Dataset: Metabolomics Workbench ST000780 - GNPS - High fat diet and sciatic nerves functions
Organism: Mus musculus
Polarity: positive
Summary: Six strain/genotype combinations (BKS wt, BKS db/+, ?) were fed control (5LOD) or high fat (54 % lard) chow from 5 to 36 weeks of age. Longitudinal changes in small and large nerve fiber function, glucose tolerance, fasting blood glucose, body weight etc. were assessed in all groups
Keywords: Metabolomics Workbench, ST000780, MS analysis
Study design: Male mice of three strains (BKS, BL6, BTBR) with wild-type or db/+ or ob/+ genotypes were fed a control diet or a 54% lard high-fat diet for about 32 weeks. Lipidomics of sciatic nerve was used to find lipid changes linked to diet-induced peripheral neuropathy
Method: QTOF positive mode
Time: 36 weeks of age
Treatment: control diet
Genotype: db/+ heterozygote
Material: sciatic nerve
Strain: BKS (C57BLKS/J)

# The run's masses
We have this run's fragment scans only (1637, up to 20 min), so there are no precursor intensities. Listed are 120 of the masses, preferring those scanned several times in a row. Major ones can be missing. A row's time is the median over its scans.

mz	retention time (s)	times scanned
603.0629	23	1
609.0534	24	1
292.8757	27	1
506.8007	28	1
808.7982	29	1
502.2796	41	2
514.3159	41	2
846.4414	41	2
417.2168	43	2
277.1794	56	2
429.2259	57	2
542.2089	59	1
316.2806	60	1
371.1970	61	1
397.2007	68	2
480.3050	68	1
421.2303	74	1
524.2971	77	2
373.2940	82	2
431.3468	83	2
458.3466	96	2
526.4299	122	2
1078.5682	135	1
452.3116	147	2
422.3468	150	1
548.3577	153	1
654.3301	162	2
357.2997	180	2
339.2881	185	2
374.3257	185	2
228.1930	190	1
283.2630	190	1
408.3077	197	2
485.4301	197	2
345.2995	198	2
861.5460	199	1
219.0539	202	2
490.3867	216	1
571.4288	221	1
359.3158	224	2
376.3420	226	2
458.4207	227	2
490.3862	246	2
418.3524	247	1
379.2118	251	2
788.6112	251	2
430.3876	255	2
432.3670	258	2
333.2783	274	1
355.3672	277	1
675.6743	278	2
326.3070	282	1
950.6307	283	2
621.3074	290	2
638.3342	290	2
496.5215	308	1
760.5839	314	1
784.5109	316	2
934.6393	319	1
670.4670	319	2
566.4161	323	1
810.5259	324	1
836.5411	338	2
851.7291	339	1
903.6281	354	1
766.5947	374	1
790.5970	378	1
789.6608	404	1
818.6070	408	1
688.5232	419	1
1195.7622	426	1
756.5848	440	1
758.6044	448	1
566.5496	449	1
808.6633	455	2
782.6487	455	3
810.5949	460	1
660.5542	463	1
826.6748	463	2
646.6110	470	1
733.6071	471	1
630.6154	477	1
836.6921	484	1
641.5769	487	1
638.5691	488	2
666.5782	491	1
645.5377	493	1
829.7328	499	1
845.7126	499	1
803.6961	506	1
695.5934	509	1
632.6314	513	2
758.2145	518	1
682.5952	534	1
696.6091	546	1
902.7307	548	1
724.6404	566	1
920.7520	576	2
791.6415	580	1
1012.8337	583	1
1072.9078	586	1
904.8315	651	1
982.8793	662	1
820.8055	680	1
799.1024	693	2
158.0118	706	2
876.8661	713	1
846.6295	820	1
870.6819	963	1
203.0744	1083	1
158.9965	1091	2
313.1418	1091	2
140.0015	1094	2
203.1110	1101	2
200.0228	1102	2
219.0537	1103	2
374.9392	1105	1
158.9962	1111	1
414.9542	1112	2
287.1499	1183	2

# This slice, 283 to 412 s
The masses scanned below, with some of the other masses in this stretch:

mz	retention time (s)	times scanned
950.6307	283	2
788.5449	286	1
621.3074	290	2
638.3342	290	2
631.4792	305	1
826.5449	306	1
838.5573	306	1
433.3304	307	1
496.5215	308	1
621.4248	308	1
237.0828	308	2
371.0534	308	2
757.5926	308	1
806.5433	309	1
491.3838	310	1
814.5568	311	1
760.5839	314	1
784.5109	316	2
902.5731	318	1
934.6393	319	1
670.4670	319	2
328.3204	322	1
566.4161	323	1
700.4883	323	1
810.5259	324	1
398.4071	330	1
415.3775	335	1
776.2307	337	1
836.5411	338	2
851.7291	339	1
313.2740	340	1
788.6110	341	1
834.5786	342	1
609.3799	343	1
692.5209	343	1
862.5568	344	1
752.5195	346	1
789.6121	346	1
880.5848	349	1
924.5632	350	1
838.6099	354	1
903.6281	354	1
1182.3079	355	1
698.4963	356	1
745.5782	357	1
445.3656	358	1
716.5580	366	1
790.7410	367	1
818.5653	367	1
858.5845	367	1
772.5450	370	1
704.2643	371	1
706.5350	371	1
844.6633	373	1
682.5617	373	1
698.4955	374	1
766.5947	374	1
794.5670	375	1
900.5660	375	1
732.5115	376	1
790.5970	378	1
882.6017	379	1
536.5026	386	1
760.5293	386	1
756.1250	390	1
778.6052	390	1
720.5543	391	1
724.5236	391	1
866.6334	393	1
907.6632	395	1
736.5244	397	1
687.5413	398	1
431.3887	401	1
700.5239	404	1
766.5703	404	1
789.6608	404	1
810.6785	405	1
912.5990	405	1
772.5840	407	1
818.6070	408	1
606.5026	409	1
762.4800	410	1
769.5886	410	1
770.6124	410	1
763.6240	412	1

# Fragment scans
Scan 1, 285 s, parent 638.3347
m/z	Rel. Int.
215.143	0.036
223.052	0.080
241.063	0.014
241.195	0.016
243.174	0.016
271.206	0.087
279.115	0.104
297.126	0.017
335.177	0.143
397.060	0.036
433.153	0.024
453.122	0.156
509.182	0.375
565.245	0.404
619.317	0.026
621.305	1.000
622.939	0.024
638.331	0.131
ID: Ion formula probably C33H54NO7P2+.
Ranked candidates for C33H50O7P2 [M+NH4]+:
0.39 CC(C)(C)c1ccc(OP2OCC3(CO2)COP(=O)(Oc2ccc(C(C)(C)C)cc2C(C)(C)C)OC3)c(C(C)(C)C)c1
0.61 none of these
Assigned peaks:
223.052 C11H12O3P+
271.206 C19H27O+
453.122 C21H27O7P2+
509.182 C25H35O7P2+
565.245 C29H43O7P2+
638.331 C33H54NO7P2+ precursor

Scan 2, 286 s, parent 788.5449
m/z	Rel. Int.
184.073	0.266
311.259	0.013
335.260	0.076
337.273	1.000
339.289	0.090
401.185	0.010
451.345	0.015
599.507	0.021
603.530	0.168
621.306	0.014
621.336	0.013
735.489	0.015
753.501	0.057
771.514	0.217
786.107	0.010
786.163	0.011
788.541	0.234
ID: Ion formula C42H79NO10P+; adduct and structure open. Likely class: Glycerophospholipids.
Assigned peaks:
184.073 C5H15NO4P+
335.260 C21H35O3+
337.273 C21H37O3+
339.289 C21H39O3+
771.514 C42H76O10P+
788.541 C42H79NO10P+ precursor

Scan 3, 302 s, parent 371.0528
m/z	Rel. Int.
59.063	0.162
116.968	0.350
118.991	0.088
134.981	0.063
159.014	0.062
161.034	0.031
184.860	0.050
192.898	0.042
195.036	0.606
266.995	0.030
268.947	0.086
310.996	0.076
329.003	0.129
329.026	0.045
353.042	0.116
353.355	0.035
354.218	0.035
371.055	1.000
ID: Reads as metal adduct ion.

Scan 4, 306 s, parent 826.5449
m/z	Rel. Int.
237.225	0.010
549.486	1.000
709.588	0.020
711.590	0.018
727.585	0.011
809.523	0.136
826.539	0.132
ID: PI 32:1, C41H77O13P, [M+NH4]+; phosphatidylinositol by its class-specific fragments.
Assigned peaks:
549.486 C35H65O4+
809.523 C41H78O13P+
826.539 C41H81NO13P+ precursor

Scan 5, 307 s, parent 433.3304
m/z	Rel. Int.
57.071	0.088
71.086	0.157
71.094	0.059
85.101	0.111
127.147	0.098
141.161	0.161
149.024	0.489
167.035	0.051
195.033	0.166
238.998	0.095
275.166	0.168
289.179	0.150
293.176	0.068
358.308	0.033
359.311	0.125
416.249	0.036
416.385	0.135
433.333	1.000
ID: C27H45O4+; most likely C27H44O4 as [M+H]+. No structure assigned. Likely class: Benzene and substituted derivatives.
Ranked candidates for C27H44O4 [M+H]+:
0.08 CC(CCCOC(=O)c1ccccc1C(=O)OCCC(C)CC(C)(C)C)CC(C)(C)C (in silico)
0.03 2-(16-methyloctadecoxycarbonyl)benzoic acid, CCC(C)CCCCCCCCCCCCCCCOC(=O)c1ccccc1C(=O)O
0.03 CC(C)CCCCCCCOC(=O)c1ccccc1C(=O)OCCCCCCC(C)C
0.86 none of these
Assigned peaks:
71.086 C5H11+
85.101 C6H13+
149.024 C8H5O3+
167.035 C8H7O4+
275.166 C17H23O3+
289.179 C18H25O3+
293.176 C17H25O4+
433.333 C27H45O4+ precursor

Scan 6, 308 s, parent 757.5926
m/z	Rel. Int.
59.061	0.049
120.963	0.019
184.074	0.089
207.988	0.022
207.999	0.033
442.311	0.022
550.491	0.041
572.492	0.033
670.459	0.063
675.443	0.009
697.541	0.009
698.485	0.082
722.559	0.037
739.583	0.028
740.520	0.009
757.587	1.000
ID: Precursor loses H2O to 739.583, H2O + NH3 to 722.559. Small ions: 59.061 C2H7N2+. Formula: undetermined. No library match.

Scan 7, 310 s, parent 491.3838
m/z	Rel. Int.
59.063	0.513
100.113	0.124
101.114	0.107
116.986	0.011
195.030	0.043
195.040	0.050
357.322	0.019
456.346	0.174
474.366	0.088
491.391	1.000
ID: Precursor loses H2O + NH3 to 456.346. Small ions: 100.113 C6H14N+. Formula: undetermined. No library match.

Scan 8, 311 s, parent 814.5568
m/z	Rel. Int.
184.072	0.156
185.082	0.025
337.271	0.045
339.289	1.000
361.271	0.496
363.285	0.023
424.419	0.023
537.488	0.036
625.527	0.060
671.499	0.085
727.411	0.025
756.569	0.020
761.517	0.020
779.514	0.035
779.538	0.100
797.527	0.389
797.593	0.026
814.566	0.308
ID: C44H81NO10P+; most likely C44H77O10P as [M+NH4]+. No structure assigned.
Assigned peaks:
339.289 C21H39O3+
361.271 C23H37O3+
671.499 C38H72O7P+
814.566 C44H81NO10P+ precursor

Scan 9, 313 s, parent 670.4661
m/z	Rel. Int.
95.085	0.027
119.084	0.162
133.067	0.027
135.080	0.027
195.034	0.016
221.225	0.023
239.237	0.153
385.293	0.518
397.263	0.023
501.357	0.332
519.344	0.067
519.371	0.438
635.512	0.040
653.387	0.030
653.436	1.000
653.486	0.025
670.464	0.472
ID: Ion formula probably C40H64NO7+.
Assigned peaks:
239.237 C16H31O+
385.293 C22H41O5+
501.357 C31H49O5+
670.464 C40H64NO7+ precursor

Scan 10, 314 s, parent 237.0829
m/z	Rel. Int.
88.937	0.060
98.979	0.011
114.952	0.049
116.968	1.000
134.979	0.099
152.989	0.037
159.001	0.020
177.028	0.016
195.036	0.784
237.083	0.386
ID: Reads as inorganic or metal-containing ion.

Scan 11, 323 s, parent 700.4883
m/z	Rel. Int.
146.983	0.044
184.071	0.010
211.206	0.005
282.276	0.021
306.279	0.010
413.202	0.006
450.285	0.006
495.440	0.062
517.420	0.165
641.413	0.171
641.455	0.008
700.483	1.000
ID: Level 3: C36H72NO8P | [M+Na]+ | PC 28:0 or isomer. Sum composition; the individual chains are not resolved.
Assigned peaks:
146.983 C2H5NaO4P+
211.206 C14H27O+
641.413 C33H63NaO8P+
700.483 C36H72NNaO8P+ precursor

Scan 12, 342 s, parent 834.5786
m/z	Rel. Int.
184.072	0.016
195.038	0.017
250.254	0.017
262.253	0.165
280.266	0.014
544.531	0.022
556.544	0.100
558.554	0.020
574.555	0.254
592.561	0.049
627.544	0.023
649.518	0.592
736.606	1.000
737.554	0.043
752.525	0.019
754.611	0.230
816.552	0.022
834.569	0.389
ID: Ion formula probably C44H84NO11S+.

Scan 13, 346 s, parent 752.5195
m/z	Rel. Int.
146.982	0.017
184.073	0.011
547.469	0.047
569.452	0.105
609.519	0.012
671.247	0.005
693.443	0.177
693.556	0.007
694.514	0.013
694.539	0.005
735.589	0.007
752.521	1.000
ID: C40H76NNaO8P+; most likely C40H76NO8P as [M+Na]+. No structure assigned. Likely class: Glycerophospholipids.
Assigned peaks:
146.982 C2H5NaO4P+
693.443 C37H67NaO8P+
752.521 C40H76NNaO8P+ precursor

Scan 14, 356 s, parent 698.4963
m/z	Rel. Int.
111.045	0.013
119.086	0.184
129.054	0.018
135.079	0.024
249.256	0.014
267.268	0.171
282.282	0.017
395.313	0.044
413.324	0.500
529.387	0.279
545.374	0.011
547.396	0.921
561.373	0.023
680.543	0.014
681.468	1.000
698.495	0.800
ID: Small ions: 119.086 C9H11+. Ranked ion formulas (unconfirmed): C37H68N3O9+, score 0.13. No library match.

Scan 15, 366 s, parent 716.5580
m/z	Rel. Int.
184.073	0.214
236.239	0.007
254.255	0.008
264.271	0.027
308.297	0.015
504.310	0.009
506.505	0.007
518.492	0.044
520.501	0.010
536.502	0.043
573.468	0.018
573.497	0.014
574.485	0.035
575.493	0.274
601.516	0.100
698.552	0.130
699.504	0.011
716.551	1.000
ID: [M+H]+ of PC O-32:2, C40H78NO7P (rule-based lipid annotation).
Assigned peaks:
184.073 C5H15NO4P+
308.297 C20H38NO+
518.492 C34H64NO2+
536.502 C34H66NO3+
573.468 C33H66O5P+
601.516 C39H69O4+
698.552 C40H77NO6P+
716.551 C40H79NO7P+ precursor

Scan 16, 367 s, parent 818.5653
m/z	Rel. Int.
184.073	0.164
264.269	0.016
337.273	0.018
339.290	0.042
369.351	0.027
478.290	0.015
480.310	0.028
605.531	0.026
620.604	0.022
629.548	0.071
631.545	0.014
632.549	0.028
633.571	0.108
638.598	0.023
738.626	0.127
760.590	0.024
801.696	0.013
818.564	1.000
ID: Level 4: C47H81NO8P+.
Assigned peaks:
184.073 C5H15NO4P+
264.269 C18H34N+
337.273 C21H37O3+
339.290 C21H39O3+
369.351 C27H45+
478.290 C23H45NO7P+
629.548 C41H73O4+
638.598 C44H78O2+•
818.564 C47H81NO8P+ precursor

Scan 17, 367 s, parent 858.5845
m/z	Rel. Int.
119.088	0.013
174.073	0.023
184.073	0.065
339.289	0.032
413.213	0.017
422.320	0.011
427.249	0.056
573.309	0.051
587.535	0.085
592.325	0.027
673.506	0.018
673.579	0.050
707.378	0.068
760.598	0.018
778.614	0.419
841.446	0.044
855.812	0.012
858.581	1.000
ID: Ion formula probably C46H85NO11P+.

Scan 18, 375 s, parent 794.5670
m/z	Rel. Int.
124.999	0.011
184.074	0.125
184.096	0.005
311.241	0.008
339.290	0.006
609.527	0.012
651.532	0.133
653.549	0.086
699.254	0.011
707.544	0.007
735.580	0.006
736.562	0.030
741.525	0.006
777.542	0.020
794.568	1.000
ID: Ion formula C45H81NO8P+; adduct and structure open. Likely class: Glycerophospholipids.
Assigned peaks:
124.999 C2H6O4P+
184.074 C5H15NO4P+
184.096 C9H14NO3+
339.290 C21H39O3+
736.562 C43H79NO6P+
741.525 C45H74O6P+
777.542 C45H78O8P+
794.568 C45H81NO8P+ precursor

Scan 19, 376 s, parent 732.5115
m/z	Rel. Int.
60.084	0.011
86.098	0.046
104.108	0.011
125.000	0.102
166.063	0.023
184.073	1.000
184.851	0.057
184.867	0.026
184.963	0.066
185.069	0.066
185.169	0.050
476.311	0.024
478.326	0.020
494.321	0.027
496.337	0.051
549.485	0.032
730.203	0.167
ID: Ranked ion formulas (unconfirmed): C39H75NO9P+, score 0.12. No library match.

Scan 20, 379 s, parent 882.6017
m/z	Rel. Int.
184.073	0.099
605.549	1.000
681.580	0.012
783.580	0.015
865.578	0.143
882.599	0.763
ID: Level 3: PI 36:1 | C45H85O13P | [M+NH4]+.
Assigned peaks:
605.549 C39H73O4+
865.578 C45H86O13P+
882.599 C45H89NO13P+ precursor

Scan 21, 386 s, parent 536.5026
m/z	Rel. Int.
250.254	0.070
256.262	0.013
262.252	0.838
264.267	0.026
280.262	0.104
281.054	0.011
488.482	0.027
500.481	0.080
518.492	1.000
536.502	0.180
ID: C34H66NO3+; most likely C34H65NO3 as [M+H]+. No structure assigned. Likely class: Sphingolipids.
Assigned peaks:
250.254 C17H32N+
262.252 C18H32N+
280.262 C18H34NO+
500.481 C34H62NO+
518.492 C34H64NO2+
536.502 C34H66NO3+ precursor

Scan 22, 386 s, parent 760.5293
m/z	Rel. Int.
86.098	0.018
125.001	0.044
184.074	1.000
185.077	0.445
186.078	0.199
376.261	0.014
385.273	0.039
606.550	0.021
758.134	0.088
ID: [M+H]+ of PC O-36:8, C44H74NO7P (rule-based lipid annotation).
Assigned peaks:
125.001 C2H6O4P+
184.074 C5H15NO4P+

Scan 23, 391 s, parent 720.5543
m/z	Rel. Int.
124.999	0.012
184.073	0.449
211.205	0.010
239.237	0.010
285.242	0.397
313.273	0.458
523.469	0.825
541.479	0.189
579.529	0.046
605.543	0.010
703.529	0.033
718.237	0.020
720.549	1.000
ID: Formula only (level 4): ion C39H79NO8P+; adduct uncertain.
Assigned peaks:
184.073 C5H15NO4P+
285.242 C17H33O3+
313.273 C19H37O3+
523.469 C33H63O4+
720.549 C39H79NO8P+ precursor

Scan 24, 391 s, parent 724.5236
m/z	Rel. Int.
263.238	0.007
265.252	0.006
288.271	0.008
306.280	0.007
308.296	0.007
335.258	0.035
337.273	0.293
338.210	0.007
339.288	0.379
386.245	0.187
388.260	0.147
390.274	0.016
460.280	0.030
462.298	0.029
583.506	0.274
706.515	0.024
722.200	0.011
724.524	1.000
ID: Tentatively the lipid PE O-36:5 (C41H74NO7P, [M+H]+).
Assigned peaks:
335.258 C21H35O3+
337.273 C21H37O3+
339.288 C21H39O3+
386.245 C20H37NO4P+
388.260 C20H39NO4P+
460.280 C23H43NO6P+
462.298 C23H45NO6P+
583.506 C39H67O3+
706.515 C41H73NO6P+
724.524 C41H75NO7P+ precursor

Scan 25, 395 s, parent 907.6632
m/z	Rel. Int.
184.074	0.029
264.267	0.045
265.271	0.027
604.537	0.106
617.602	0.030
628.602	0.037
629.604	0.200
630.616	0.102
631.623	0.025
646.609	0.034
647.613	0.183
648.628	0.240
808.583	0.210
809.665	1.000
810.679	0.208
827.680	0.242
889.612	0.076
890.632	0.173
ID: C48H95N2O11S+; most likely C48H91NO11S as [M+NH4]+. No structure assigned. Likely class: Sphingolipids.
Assigned peaks:
630.616 C42H80NO2+
648.628 C42H82NO3+
810.679 C48H92NO8+

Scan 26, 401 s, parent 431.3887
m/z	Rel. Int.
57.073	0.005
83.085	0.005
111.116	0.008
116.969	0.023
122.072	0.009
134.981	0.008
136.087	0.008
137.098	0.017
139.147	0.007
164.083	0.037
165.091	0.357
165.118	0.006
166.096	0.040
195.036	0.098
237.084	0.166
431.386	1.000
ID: Likely alpha-Tocopherol, Cc1c(C)c2c(c(C)c1O)CCC(C)(CCCC(C)CCCC(C)CCCC(C)C)O2 or a close isomer (C29H50O2, [M+H]+). Likely class: Prenol lipids.
Ranked candidates for C29H50O2 [M+H]+:
0.38 alpha-Tocopherol, Cc1c(C)c2c(c(C)c1O)CCC(C)(CCCC(C)CCCC(C)CCCC(C)C)O2
0.12 Cc1c(C)c2c(c(C)c1O)OCC(C)(CCCC(C)CCCC(C)CCCC(C)C)C2
0.08 COc1cc2c(c(C)c1C)OC(C)(CCCC(C)CCCC(C)CCCC(C)C)CC2
0.08 Cc1c(C)c2c(c(C)c1O)CC(CCCC(C)CCCC(C)CCCC(C)C)C(C)O2
0.04 2-hexadecyl-2,5,7,8-tetramethyl-3,4-dihydrochromen-6-ol, CCCCCCCCCCCCCCCCC1(C)CCc2c(C)c(O)c(C)c(C)c2O1
0.30 none of these
Assigned peaks:
164.083 C10H12O2+•
165.091 C10H13O2+
431.386 C29H51O2+ precursor

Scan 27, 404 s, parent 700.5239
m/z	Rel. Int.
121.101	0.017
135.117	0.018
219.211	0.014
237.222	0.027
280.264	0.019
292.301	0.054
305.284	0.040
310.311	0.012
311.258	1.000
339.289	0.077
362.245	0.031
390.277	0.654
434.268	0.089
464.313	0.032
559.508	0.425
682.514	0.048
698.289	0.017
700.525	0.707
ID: Ion formula C39H75NO7P+; adduct and structure open.
Assigned peaks:
292.301 C20H38N+
305.284 C21H37O+
311.258 C19H35O3+
339.289 C21H39O3+
390.277 C20H41NO4P+
434.268 C21H41NO6P+
559.508 C37H67O3+
682.514 C39H73NO6P+
700.525 C39H75NO7P+ precursor

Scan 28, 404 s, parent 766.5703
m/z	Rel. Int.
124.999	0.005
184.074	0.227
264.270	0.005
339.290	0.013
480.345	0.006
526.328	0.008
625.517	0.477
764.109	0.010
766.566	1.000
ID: Formula: undetermined. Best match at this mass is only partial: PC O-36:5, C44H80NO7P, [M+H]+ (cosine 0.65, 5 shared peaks).

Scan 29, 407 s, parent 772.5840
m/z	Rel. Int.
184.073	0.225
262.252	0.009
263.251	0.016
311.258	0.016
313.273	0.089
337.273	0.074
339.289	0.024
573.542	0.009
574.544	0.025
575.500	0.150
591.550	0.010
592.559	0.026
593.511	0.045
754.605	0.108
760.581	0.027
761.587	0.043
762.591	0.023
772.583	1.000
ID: The ion is best explained as C43H83NO8P+.
Assigned peaks:
184.073 C5H15NO4P+
311.258 C19H35O3+
313.273 C19H37O3+
337.273 C21H37O3+
339.289 C21H39O3+
575.500 C37H67O4+
593.511 C37H69O5+
772.583 C43H83NO8P+ precursor

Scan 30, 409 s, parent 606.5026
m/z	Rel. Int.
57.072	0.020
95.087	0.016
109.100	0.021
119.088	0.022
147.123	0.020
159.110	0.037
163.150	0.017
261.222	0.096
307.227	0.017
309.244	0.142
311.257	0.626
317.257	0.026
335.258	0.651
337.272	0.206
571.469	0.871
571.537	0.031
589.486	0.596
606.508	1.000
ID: C37H68NO5+; most likely C37H64O5 as [M+NH4]+. No structure assigned. Likely class: Glycerolipids.
Assigned peaks:
261.222 C18H29O+
309.244 C19H33O3+
311.257 C19H35O3+
335.258 C21H35O3+
337.272 C21H37O3+
571.469 C37H63O4+
589.486 C37H65O5+
606.508 C37H68NO5+ precursor

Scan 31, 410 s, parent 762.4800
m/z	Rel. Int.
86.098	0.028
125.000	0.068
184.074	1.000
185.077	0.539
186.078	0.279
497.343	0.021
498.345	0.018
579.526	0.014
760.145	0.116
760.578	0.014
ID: Probably PE O-36:5, C41H74NO7P, as [M+K]+. Another ion of the same compound would help confirm this.

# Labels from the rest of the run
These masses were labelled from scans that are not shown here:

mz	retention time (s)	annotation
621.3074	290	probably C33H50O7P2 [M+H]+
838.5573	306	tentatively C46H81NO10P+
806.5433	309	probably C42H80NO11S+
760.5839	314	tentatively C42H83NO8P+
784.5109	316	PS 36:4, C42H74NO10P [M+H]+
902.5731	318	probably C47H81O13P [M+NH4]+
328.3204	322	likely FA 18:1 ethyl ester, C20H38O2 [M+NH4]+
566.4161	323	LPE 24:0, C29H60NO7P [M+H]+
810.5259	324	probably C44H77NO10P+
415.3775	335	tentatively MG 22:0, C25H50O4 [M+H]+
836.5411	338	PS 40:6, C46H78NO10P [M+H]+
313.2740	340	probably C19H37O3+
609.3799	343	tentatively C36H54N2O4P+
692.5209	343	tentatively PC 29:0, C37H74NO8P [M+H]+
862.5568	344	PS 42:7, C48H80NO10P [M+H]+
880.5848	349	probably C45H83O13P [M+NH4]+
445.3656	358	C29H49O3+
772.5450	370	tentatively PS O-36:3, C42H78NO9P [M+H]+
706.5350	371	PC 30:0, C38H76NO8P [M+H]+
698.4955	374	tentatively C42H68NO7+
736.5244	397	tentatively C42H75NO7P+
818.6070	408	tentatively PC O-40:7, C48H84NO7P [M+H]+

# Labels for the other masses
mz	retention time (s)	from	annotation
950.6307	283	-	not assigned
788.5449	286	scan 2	C42H79NO10P+
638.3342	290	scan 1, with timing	probably [M+NH4]+ of the molecule that gives 621.3074 (C33H50O7P2)
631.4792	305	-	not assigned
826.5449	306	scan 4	PI 32:1, C41H77O13P [M+NH4]+
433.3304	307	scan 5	probably C27H44O4 [M+H]+
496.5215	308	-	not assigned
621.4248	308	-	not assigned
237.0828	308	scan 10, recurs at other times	probably an inorganic or metal-containing ion (perhaps background, or a peak's tail)
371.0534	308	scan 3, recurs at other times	probably a metal adduct ion (perhaps background, or a peak's tail)
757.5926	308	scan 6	not assigned
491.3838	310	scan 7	not assigned
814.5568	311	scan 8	probably C44H77O10P [M+NH4]+
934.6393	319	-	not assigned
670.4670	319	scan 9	tentatively C40H64NO7+
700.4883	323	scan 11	tentatively PC 28:0 or an isomer, C36H72NO8P [M+Na]+
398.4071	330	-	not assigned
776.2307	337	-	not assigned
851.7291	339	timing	probably [2M+Na]+ of the molecule that gives 415.3775 (tentatively MG 22:0)
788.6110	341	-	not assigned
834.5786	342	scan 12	tentatively C44H84NO11S+
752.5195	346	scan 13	probably C40H76NO8P [M+Na]+
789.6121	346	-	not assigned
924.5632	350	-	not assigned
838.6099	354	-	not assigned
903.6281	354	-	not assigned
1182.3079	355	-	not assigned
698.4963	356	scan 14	not assigned
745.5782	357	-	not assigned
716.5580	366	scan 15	PC O-32:2, C40H78NO7P [M+H]+
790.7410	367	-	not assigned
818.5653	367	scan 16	C47H81NO8P+
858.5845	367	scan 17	tentatively C46H85NO11P+
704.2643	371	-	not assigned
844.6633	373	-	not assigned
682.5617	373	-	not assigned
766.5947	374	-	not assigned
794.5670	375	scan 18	C45H81NO8P+
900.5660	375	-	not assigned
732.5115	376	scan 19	not assigned
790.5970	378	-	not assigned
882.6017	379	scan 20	PI 36:1, C45H85O13P [M+NH4]+
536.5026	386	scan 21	probably C34H65NO3 [M+H]+
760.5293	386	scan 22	PC O-36:8, C44H74NO7P [M+H]+
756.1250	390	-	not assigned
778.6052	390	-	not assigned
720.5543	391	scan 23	C39H79NO8P+
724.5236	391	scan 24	tentatively PE O-36:5, C41H74NO7P [M+H]+
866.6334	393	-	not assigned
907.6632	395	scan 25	probably C48H91NO11S [M+NH4]+
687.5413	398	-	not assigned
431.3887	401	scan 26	likely alpha-Tocopherol or an isomer, C29H50O2 [M+H]+
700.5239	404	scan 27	C39H75NO7P+
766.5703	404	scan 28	not assigned
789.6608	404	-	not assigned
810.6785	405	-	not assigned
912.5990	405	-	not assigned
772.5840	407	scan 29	C43H83NO8P+
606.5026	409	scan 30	probably C37H64O5 [M+NH4]+
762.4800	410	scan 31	likely PE O-36:5, C41H74NO7P [M+K]+
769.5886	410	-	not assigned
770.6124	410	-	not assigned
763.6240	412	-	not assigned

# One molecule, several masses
- At 290 s, 2 masses probably come from one molecule, C33H50O7P2: 621.3074 [M+H]+ and 638.3342 [M+NH4]+.
- At 335 s, 2 masses probably come from one molecule, tentatively MG 22:0 (C25H50O4): 415.3775 [M+H]+ and 851.7291 [2M+Na]+.